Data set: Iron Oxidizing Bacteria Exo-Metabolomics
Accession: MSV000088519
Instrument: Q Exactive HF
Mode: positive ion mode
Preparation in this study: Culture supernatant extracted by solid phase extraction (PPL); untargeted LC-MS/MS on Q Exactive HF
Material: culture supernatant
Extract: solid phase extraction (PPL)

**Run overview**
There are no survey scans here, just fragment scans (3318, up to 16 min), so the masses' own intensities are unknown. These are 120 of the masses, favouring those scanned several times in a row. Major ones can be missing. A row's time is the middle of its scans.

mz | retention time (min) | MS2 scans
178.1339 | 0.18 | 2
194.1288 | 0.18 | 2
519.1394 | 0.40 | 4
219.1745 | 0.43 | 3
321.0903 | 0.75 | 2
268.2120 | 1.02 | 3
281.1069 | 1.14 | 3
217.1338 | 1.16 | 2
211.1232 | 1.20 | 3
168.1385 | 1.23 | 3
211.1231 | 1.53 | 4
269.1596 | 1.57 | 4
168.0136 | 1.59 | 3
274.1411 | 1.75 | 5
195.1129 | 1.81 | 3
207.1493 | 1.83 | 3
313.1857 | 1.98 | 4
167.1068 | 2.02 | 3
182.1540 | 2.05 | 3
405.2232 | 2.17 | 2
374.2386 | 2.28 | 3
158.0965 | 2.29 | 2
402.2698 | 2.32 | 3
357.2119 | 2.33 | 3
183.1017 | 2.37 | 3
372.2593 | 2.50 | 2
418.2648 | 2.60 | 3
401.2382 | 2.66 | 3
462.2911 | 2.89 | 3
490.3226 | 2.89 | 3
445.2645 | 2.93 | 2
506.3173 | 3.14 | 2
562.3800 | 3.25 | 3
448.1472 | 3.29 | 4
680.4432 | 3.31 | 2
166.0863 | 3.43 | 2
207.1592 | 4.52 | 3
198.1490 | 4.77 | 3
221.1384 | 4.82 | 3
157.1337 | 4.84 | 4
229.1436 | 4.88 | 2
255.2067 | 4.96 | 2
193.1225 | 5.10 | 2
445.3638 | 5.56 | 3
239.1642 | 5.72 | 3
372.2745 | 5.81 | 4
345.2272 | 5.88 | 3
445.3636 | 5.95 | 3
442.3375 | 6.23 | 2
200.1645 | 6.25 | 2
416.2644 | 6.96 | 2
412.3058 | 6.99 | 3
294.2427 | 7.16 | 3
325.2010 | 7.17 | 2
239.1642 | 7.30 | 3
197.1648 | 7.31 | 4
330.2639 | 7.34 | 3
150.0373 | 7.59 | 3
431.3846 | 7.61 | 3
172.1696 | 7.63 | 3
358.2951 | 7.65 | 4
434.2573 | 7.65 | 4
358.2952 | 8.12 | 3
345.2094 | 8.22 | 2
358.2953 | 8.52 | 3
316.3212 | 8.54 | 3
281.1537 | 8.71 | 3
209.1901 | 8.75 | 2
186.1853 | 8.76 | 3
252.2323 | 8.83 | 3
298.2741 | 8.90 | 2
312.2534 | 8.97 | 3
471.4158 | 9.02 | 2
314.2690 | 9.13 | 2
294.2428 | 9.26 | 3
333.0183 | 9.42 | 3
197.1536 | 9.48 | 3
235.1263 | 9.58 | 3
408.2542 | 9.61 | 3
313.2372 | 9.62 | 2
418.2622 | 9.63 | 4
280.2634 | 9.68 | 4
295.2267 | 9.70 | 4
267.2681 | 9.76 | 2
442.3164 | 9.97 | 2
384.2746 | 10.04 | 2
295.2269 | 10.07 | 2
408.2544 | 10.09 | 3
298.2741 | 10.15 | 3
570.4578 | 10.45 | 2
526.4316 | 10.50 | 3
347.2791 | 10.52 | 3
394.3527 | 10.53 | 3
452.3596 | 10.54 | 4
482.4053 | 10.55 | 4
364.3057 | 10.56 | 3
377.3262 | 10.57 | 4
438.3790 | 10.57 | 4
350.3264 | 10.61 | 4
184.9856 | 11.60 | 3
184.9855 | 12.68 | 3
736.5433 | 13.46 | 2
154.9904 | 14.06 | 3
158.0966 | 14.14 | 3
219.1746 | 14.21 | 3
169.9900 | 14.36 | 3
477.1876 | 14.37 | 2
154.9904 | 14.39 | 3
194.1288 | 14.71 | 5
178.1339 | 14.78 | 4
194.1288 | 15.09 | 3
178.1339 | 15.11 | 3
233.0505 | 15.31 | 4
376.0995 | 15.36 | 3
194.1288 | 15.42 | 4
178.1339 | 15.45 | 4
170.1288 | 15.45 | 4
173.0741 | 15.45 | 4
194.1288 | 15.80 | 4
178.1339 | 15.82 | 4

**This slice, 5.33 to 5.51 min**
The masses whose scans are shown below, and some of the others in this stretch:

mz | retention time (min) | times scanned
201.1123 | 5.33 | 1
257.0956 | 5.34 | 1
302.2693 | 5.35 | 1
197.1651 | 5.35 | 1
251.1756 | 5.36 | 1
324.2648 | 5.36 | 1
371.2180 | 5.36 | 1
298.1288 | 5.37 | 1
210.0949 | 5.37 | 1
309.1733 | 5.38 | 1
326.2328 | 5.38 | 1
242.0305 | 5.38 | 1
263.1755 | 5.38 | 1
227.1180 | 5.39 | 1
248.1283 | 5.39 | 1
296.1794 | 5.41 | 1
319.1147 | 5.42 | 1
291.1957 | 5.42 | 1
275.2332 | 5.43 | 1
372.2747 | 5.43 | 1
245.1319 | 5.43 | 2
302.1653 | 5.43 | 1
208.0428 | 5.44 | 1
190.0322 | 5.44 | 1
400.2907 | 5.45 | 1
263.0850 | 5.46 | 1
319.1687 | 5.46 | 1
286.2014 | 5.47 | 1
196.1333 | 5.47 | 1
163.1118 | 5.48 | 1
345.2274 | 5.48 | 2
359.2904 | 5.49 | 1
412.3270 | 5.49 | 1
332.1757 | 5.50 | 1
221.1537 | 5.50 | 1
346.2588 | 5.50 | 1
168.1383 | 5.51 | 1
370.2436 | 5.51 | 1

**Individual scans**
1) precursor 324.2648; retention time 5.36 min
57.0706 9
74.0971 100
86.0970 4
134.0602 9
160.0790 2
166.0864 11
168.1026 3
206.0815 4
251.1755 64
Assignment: Candidate ion formulas, none certain: C18H34N3O2+ 0.82. If right, neutral C18H33N3O2, [M+H]+. If C18H34N3O2+: peaks explained: 251.1755 C14H23N2O2+, 166.0864 C9H12NO2+, 134.0602 C8H8NO+, 86.0970 C5H12N+, 74.0971 C4H12N+, 57.0706 C4H9+.

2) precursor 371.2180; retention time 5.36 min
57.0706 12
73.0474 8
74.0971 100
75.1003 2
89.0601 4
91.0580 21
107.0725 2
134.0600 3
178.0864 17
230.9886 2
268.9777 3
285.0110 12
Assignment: Low-mass fragments fit 74.0971 C4H12N+. Candidate ion formulas, none certain: C18H31N2O6+ 0.25.

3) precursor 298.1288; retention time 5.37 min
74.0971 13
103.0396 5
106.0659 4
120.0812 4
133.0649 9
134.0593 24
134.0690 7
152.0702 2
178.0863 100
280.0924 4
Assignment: Ion formula probably C14H20NO6+. (p = 0.68).
Peak assignments: 178.0863 = C10H12NO2+; 133.0649 = C9H9O+; 106.0659 = C7H8N+; 103.0396 = C4H7O3+; 74.0971 = C4H12N+
Candidates for C14H19NO6 [M+H]+, with the chance of each: 1-[4-(1-acetyloxyethoxy)-3-aminophenoxy]ethyl acetate, CC(=O)OC(C)Oc1ccc(OC(C)OC(C)=O)c(N)c1: 10%; COc1ccc(C=NC2C(O)OC(CO)C(O)C2O)cc1: 5%; CNc1ccccc1C(=O)OC1OC(C)C(O)C(O)C1O: 4%; something else: 81%

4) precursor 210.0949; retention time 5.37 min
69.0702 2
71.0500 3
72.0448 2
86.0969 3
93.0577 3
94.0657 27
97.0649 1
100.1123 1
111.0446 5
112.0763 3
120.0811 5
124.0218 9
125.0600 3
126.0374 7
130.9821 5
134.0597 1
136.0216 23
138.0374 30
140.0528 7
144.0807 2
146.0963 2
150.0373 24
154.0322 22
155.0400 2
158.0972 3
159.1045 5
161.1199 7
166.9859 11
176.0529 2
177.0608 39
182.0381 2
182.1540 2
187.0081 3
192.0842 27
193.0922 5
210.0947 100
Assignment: Ion formula probably C11H16NOS+. (p = 0.82).
Peak assignments: 210.0947 = precursor; 193.0922 = C11H15NS+•; 192.0842 = C11H14NS+ loss of H2O; 177.0608 = C10H11NS+•; 176.0529 = C10H10NS+; 161.1199 = C11H15N+•; 159.1045 = C11H13N+•; 158.0972 = C11H12N+; 154.0322 = C7H8NOS+ loss of C4H8; 150.0373 = C8H8NS+ loss of C3H8O; 146.0963 = C10H12N+ loss of CH4OS; 144.0807 = C10H10N+; 140.0528 = C7H10NS+ loss of C4H6O; 138.0374 = C7H8NS+ loss of C4H8O; 136.0216 = C7H6NS+ loss of C4H10O; 126.0374 = C6H8NS+ loss of C5H8O; 124.0218 = C6H6NS+ loss of C5H10O; 120.0811 = C8H10N+ loss of C3H6OS; 112.0763 = C6H10NO+ loss of C5H6S; 94.0657 = C6H8N+; 86.0969 = C5H12N+; 72.0448 = C3H6NO+; 71.0500 = C4H7O+

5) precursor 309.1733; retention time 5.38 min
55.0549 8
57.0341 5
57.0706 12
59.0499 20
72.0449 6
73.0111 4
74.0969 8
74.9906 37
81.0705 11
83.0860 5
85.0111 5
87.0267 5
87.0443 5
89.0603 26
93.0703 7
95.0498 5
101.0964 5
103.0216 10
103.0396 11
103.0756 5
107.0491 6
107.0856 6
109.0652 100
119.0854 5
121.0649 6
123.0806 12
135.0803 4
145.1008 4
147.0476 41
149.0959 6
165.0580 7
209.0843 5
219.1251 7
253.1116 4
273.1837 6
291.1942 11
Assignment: Candidate ion formulas, none certain: C14H29O5S+ 0.64. If right, neutral C14H28O5S, [M+H]+. If C14H29O5S+: assigned ions: 209.0843 C8H17O4S+, 165.0580 C6H13O3S+, 149.0959 C10H13O+, 147.0476 C6H11O2S+, 145.1008 C11H13+, 123.0806 C8H11O+, 121.0649 C8H9O+, 119.0854 C9H11+, 109.0652 C7H9O+, 107.0856 C8H11+, 107.0491 C7H7O+, 103.0756 C5H11O2+, 103.0396 C4H7O3+, 103.0216 C4H7OS+, 101.0964 C6H13O+, 95.0498 C6H7O+, 93.0703 C7H9+, 89.0603 C4H9O2+, 87.0443 C4H7O2+, 87.0267 C4H7S+, 85.0111 C4H5S+, 83.0860 C6H11+, 81.0705 C6H9+, 74.9906 C2H3OS+, 73.0111 C3H5S+, 59.0499 C3H7O+, 57.0706 C4H9+, 57.0341 C3H5O+, 55.0549 C4H7+.

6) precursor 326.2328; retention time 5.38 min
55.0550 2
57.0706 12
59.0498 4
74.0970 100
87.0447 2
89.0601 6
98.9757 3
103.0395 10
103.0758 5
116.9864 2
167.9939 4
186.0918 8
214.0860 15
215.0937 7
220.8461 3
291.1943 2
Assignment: Composition C18H32NO4+; not identified further. (p = 0.99).
Peak assignments: 103.0758 = C5H11O2+; 103.0395 = C4H7O3+; 74.0970 = C4H12N+; 57.0706 = C4H9+

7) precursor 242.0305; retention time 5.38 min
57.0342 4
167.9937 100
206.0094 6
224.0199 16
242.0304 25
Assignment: [M+H]+ of C10H11NO2S2; best candidate, uncertain: 3-(1,3-benzothiazol-2-ylsulfanyl)propane-1,2-diol, OCC(O)CSc1nc2ccccc2s1. (p = 0.69). Likely class: Benzothiazoles.
Peak assignments: 242.0304 = precursor; 224.0199 = C10H10NOS2+ loss of H2O; 206.0094 = C10H8NS2+ loss of 2 H2O; 167.9937 = C7H6NS2+ loss of C3H6O2; 57.0342 = C3H5O+
Candidates for C10H11NO2S2 [M+H]+, with the chance of each: 3-(1,3-benzothiazol-2-ylsulfanyl)propane-1,2-diol, OCC(O)CSc1nc2ccccc2s1: 69%; something else: 31%

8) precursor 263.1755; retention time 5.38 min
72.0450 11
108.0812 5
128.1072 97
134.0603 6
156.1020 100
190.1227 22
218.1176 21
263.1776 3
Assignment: Composition C15H23N2O2+; not identified further. (p = 0.99). Likely class: Benzene and substituted derivatives.
Peak assignments: 263.1776 = precursor; 218.1176 = C13H16NO2+ loss of C2H7N; 190.1227 = C12H16NO+ loss of C3H7NO; 156.1020 = C8H14NO2+; 134.0603 = C8H8NO+; 128.1072 = C7H14NO+; 108.0812 = C7H10N+; 72.0450 = C3H6NO+

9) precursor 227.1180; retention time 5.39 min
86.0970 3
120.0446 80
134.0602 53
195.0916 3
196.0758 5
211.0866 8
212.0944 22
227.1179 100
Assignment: Composition C14H15N2O+; not identified further. (p = 1.00). Likely class: Benzene and substituted derivatives.
Peak assignments: 227.1179 = precursor; 212.0944 = C13H12N2O+•; 211.0866 = C13H11N2O+ loss of CH4; 196.0758 = C13H10NO+ loss of CH5N; 134.0602 = C8H8NO+ loss of C6H7N; 120.0446 = C7H6NO+

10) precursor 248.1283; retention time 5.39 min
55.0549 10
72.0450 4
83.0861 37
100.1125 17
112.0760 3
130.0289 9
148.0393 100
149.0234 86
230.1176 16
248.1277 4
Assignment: Likely 2-(cyclohexylcarbamoyl)benzoic acid, O=C(O)c1ccccc1C(=O)NC1CCCCC1 (C14H17NO3, [M+H]+). (p = 0.76). Likely class: Benzene and substituted derivatives.
Peak assignments: 248.1277 = precursor; 230.1176 = C14H16NO2+ loss of H2O; 149.0234 = C8H5O3+ (piece *C(=O)c1ccccc1C(=O)O); 148.0393 = C8H6NO2+; 100.1125 = C6H14N+ (piece *NC1CCCCC1); 83.0861 = C6H11+ (piece *C1CCCCC1); 55.0549 = C4H7+
Candidates for C14H17NO3 [M+H]+, with the chance of each: 2-(cyclohexylcarbamoyl)benzoic acid, O=C(O)c1ccccc1C(=O)NC1CCCCC1: 76%; something else: 24%

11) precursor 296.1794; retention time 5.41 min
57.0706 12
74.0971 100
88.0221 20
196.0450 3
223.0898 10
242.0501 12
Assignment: Low-mass fragments fit 74.0971 C4H12N+. Candidate ion formulas, none certain: C15H26N3OS+ 0.39.

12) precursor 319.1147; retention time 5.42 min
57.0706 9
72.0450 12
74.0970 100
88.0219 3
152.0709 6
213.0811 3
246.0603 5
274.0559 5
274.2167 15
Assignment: Low-mass fragments fit 152.0709 C8H10NO2+, 74.0970 C4H12N+, 72.0450 C3H6NO+.

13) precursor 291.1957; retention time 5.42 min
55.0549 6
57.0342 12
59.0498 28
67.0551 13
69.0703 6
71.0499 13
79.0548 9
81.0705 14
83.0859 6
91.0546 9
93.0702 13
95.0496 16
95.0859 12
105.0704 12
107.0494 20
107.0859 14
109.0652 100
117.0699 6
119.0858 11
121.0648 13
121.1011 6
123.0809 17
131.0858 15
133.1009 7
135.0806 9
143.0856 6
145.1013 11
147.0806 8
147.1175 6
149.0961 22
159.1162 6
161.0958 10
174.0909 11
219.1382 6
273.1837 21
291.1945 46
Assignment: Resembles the [M+H-H2O]+ spectrum of FA 18:3;O2 (m/z 293.2111); the precursor differs by -H2. 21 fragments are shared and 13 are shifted. Ion formula C18H27O3+. The formula is firmer than the structure.
Peak assignments: 291.1945 = precursor; 161.0958 = C11H13O+; 149.0961 = C10H13O+; 147.1175 = C11H15+; 147.0806 = C10H11O+; 145.1013 = C11H13+; 143.0856 = C11H11+; 135.0806 = C9H11O+; 133.1009 = C10H13+; 131.0858 = C10H11+; 123.0809 = C8H11O+; 121.1011 = C9H13+; 121.0648 = C8H9O+; 119.0858 = C9H11+; 117.0699 = C9H9+; 109.0652 = C7H9O+; 107.0859 = C8H11+; 107.0494 = C7H7O+; 105.0704 = C8H9+; 95.0859 = C7H11+; 95.0496 = C6H7O+; 93.0702 = C7H9+; 91.0546 = C7H7+; 83.0859 = C6H11+; 81.0705 = C6H9+; 79.0548 = C6H7+; 71.0499 = C4H7O+; 69.0703 = C5H9+; 67.0551 = C5H7+; 57.0342 = C3H5O+; 55.0549 = C4H7+

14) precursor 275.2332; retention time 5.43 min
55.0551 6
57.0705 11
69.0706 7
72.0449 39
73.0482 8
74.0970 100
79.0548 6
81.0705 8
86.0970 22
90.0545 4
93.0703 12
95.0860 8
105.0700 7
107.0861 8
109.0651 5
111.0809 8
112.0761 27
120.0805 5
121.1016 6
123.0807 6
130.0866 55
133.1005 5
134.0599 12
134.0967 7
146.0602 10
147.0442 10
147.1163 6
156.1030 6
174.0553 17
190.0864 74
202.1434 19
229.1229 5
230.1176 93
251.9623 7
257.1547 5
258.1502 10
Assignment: Ion formula probably C14H31N2O3+. (p = 0.51).
Peak assignments: 134.0967 = C9H12N+; 130.0866 = C6H12NO2+; 123.0807 = C8H11O+; 121.1016 = C9H13+; 120.0805 = C8H10N+; 112.0761 = C6H10NO+; 111.0809 = C7H11O+; 109.0651 = C7H9O+; 107.0861 = C8H11+; 105.0700 = C8H9+; 95.0860 = C7H11+; 93.0703 = C7H9+; 90.0545 = C3H8NO2+; 86.0970 = C5H12N+; 81.0705 = C6H9+; 79.0548 = C6H7+; 74.0970 = C4H12N+; 72.0449 = C3H6NO+; 69.0706 = C5H9+; 57.0705 = C4H9+; 55.0551 = C4H7+

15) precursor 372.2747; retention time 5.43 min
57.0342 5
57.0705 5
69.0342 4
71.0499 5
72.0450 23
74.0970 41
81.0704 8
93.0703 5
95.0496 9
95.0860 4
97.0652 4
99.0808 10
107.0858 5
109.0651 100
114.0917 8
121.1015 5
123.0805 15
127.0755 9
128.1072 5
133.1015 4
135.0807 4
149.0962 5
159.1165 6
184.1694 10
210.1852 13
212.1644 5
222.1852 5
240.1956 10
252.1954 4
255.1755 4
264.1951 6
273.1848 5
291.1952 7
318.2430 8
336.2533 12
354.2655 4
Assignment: Ion C20H38NO5+, likely [M+H]+ of C20H37NO5; structure open. (p = 0.89).
Peak assignments: 354.2655 = C20H36NO4+ loss of H2O; 318.2430 = C20H32NO2+ loss of 3 H2O; 255.1755 = C18H23O+; 240.1956 = C14H26NO2+; 222.1852 = C14H24NO+; 212.1644 = C12H22NO2+; 210.1852 = C13H24NO+; 184.1694 = C11H22NO+; 159.1165 = C12H15+; 149.0962 = C10H13O+; 135.0807 = C9H11O+; 133.1015 = C10H13+; 128.1072 = C7H14NO+; 127.0755 = C7H11O2+; 123.0805 = C8H11O+; 121.1015 = C9H13+; 114.0917 = C6H12NO+; 109.0651 = C7H9O+; 107.0858 = C8H11+; 99.0808 = C6H11O+; 97.0652 = C6H9O+; 95.0496 = C6H7O+; 93.0703 = C7H9+; 81.0704 = C6H9+; 74.0970 = C4H12N+; 72.0450 = C3H6NO+; 71.0499 = C4H7O+; 69.0342 = C4H5O+; 57.0705 = C4H9+; 57.0342 = C3H5O+

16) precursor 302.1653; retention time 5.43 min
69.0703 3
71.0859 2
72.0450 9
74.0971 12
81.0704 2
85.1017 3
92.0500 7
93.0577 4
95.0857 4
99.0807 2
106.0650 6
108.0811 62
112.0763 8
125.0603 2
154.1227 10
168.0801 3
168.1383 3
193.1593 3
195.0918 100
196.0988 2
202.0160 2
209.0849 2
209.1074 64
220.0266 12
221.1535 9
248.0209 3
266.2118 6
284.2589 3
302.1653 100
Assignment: Ion C20H20N3+, likely [M+H]+ of C20H19N3; structure open. (p = 0.96).
Peak assignments: 302.1653 = precursor; 209.1074 = C14H13N2+ loss of C6H7N; 195.0918 = C13H11N2+; 108.0811 = C7H10N+; 106.0650 = C7H8N+; 92.0500 = C6H6N+; 74.0971 = C4H12N+
Candidates for C20H19N3 [M+H]+, with the chance of each: 2-(4-methylphenyl)-1,3-diphenylguanidine, Cc1ccc(N=C(Nc2ccccc2)Nc2ccccc2)cc1: 38%; CC1=CC(=C(c2ccc(N)cc2)c2ccc(N)cc2)C=CC1=N: 12%; rosanilin free base, Cc1cc(C(=C2C=CC(=N)C=C2)c2ccc(N)cc2)ccc1N: 3%; something else: 47%

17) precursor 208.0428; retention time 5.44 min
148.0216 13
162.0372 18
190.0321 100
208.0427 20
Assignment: Ion C10H10NO2S+, likely [M+H]+ of C10H9NO2S; structure open. (p = 0.91).
Peak assignments: 208.0427 = precursor; 190.0321 = C10H8NOS+ loss of H2O; 162.0372 = C9H8NS+ loss of CH2O2; 148.0216 = C8H6NS+ loss of C2H4O2

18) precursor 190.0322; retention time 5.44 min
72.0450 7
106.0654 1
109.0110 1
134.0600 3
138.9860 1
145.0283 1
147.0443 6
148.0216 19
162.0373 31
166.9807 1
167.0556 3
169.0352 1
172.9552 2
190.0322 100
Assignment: Comes out with scan 17, and the two masses fit one molecule, C10H9NO2S, as [M+H]+ there and [M+H-H2O]+ here. So this ion is probably C10H8NOS+.
Peak assignments: 190.0322 = precursor; 162.0373 = C9H8NS+ loss of CO; 148.0216 = C8H6NS+ loss of C2H2O

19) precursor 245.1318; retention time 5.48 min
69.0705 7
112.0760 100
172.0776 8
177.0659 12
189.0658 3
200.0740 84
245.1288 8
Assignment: Losses from the precursor: C2H7N to 200.0740. Low-mass fragments fit 112.0760 C6H10NO+, 69.0705 C5H9+.

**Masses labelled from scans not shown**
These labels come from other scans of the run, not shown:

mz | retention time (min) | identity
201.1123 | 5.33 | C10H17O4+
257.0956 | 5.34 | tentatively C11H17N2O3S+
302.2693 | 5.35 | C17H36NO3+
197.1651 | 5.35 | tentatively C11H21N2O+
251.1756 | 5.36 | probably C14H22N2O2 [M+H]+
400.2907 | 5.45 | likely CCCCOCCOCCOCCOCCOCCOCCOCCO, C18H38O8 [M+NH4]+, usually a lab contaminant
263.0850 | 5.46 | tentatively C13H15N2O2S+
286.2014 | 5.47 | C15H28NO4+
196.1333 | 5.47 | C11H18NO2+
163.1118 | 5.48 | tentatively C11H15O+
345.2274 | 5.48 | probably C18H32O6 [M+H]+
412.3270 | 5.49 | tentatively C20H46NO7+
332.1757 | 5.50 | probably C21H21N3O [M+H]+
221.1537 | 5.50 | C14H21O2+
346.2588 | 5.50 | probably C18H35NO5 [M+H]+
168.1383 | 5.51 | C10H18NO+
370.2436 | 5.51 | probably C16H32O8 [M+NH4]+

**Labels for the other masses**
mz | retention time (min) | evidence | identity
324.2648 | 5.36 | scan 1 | unassigned
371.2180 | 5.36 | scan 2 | unassigned
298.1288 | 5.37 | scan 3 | tentatively C14H20NO6+
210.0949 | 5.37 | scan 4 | tentatively C11H16NOS+
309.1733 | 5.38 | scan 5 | unassigned
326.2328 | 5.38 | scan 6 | C18H32NO4+
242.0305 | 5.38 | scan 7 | tentatively 3-(1,3-benzothiazol-2-ylsulfanyl)propane-1,2-diol, C10H11NO2S2 [M+H]+, usually a lab contaminant
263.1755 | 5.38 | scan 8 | C15H23N2O2+
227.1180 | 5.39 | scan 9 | C14H15N2O+
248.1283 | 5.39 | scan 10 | likely 2-(cyclohexylcarbamoyl)benzoic acid, C14H17NO3 [M+H]+
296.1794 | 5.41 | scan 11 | unassigned
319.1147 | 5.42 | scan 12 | unassigned
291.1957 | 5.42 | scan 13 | C18H27O3+
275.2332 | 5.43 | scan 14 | tentatively C14H31N2O3+
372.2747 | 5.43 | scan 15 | probably C20H37NO5 [M+H]+
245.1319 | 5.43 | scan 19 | unassigned
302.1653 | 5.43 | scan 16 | probably C20H19N3 [M+H]+
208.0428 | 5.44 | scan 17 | probably C10H9NO2S [M+H]+
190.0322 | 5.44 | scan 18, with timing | probably [M+H-H2O]+ of the molecule that gives 208.0428 (C10H9NO2S)
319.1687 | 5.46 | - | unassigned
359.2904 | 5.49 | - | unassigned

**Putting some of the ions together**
- At 5.44 min, 2 masses probably come from one molecule, C10H9NO2S: 208.0428 [M+H]+ and 190.0322 [M+H-H2O]+.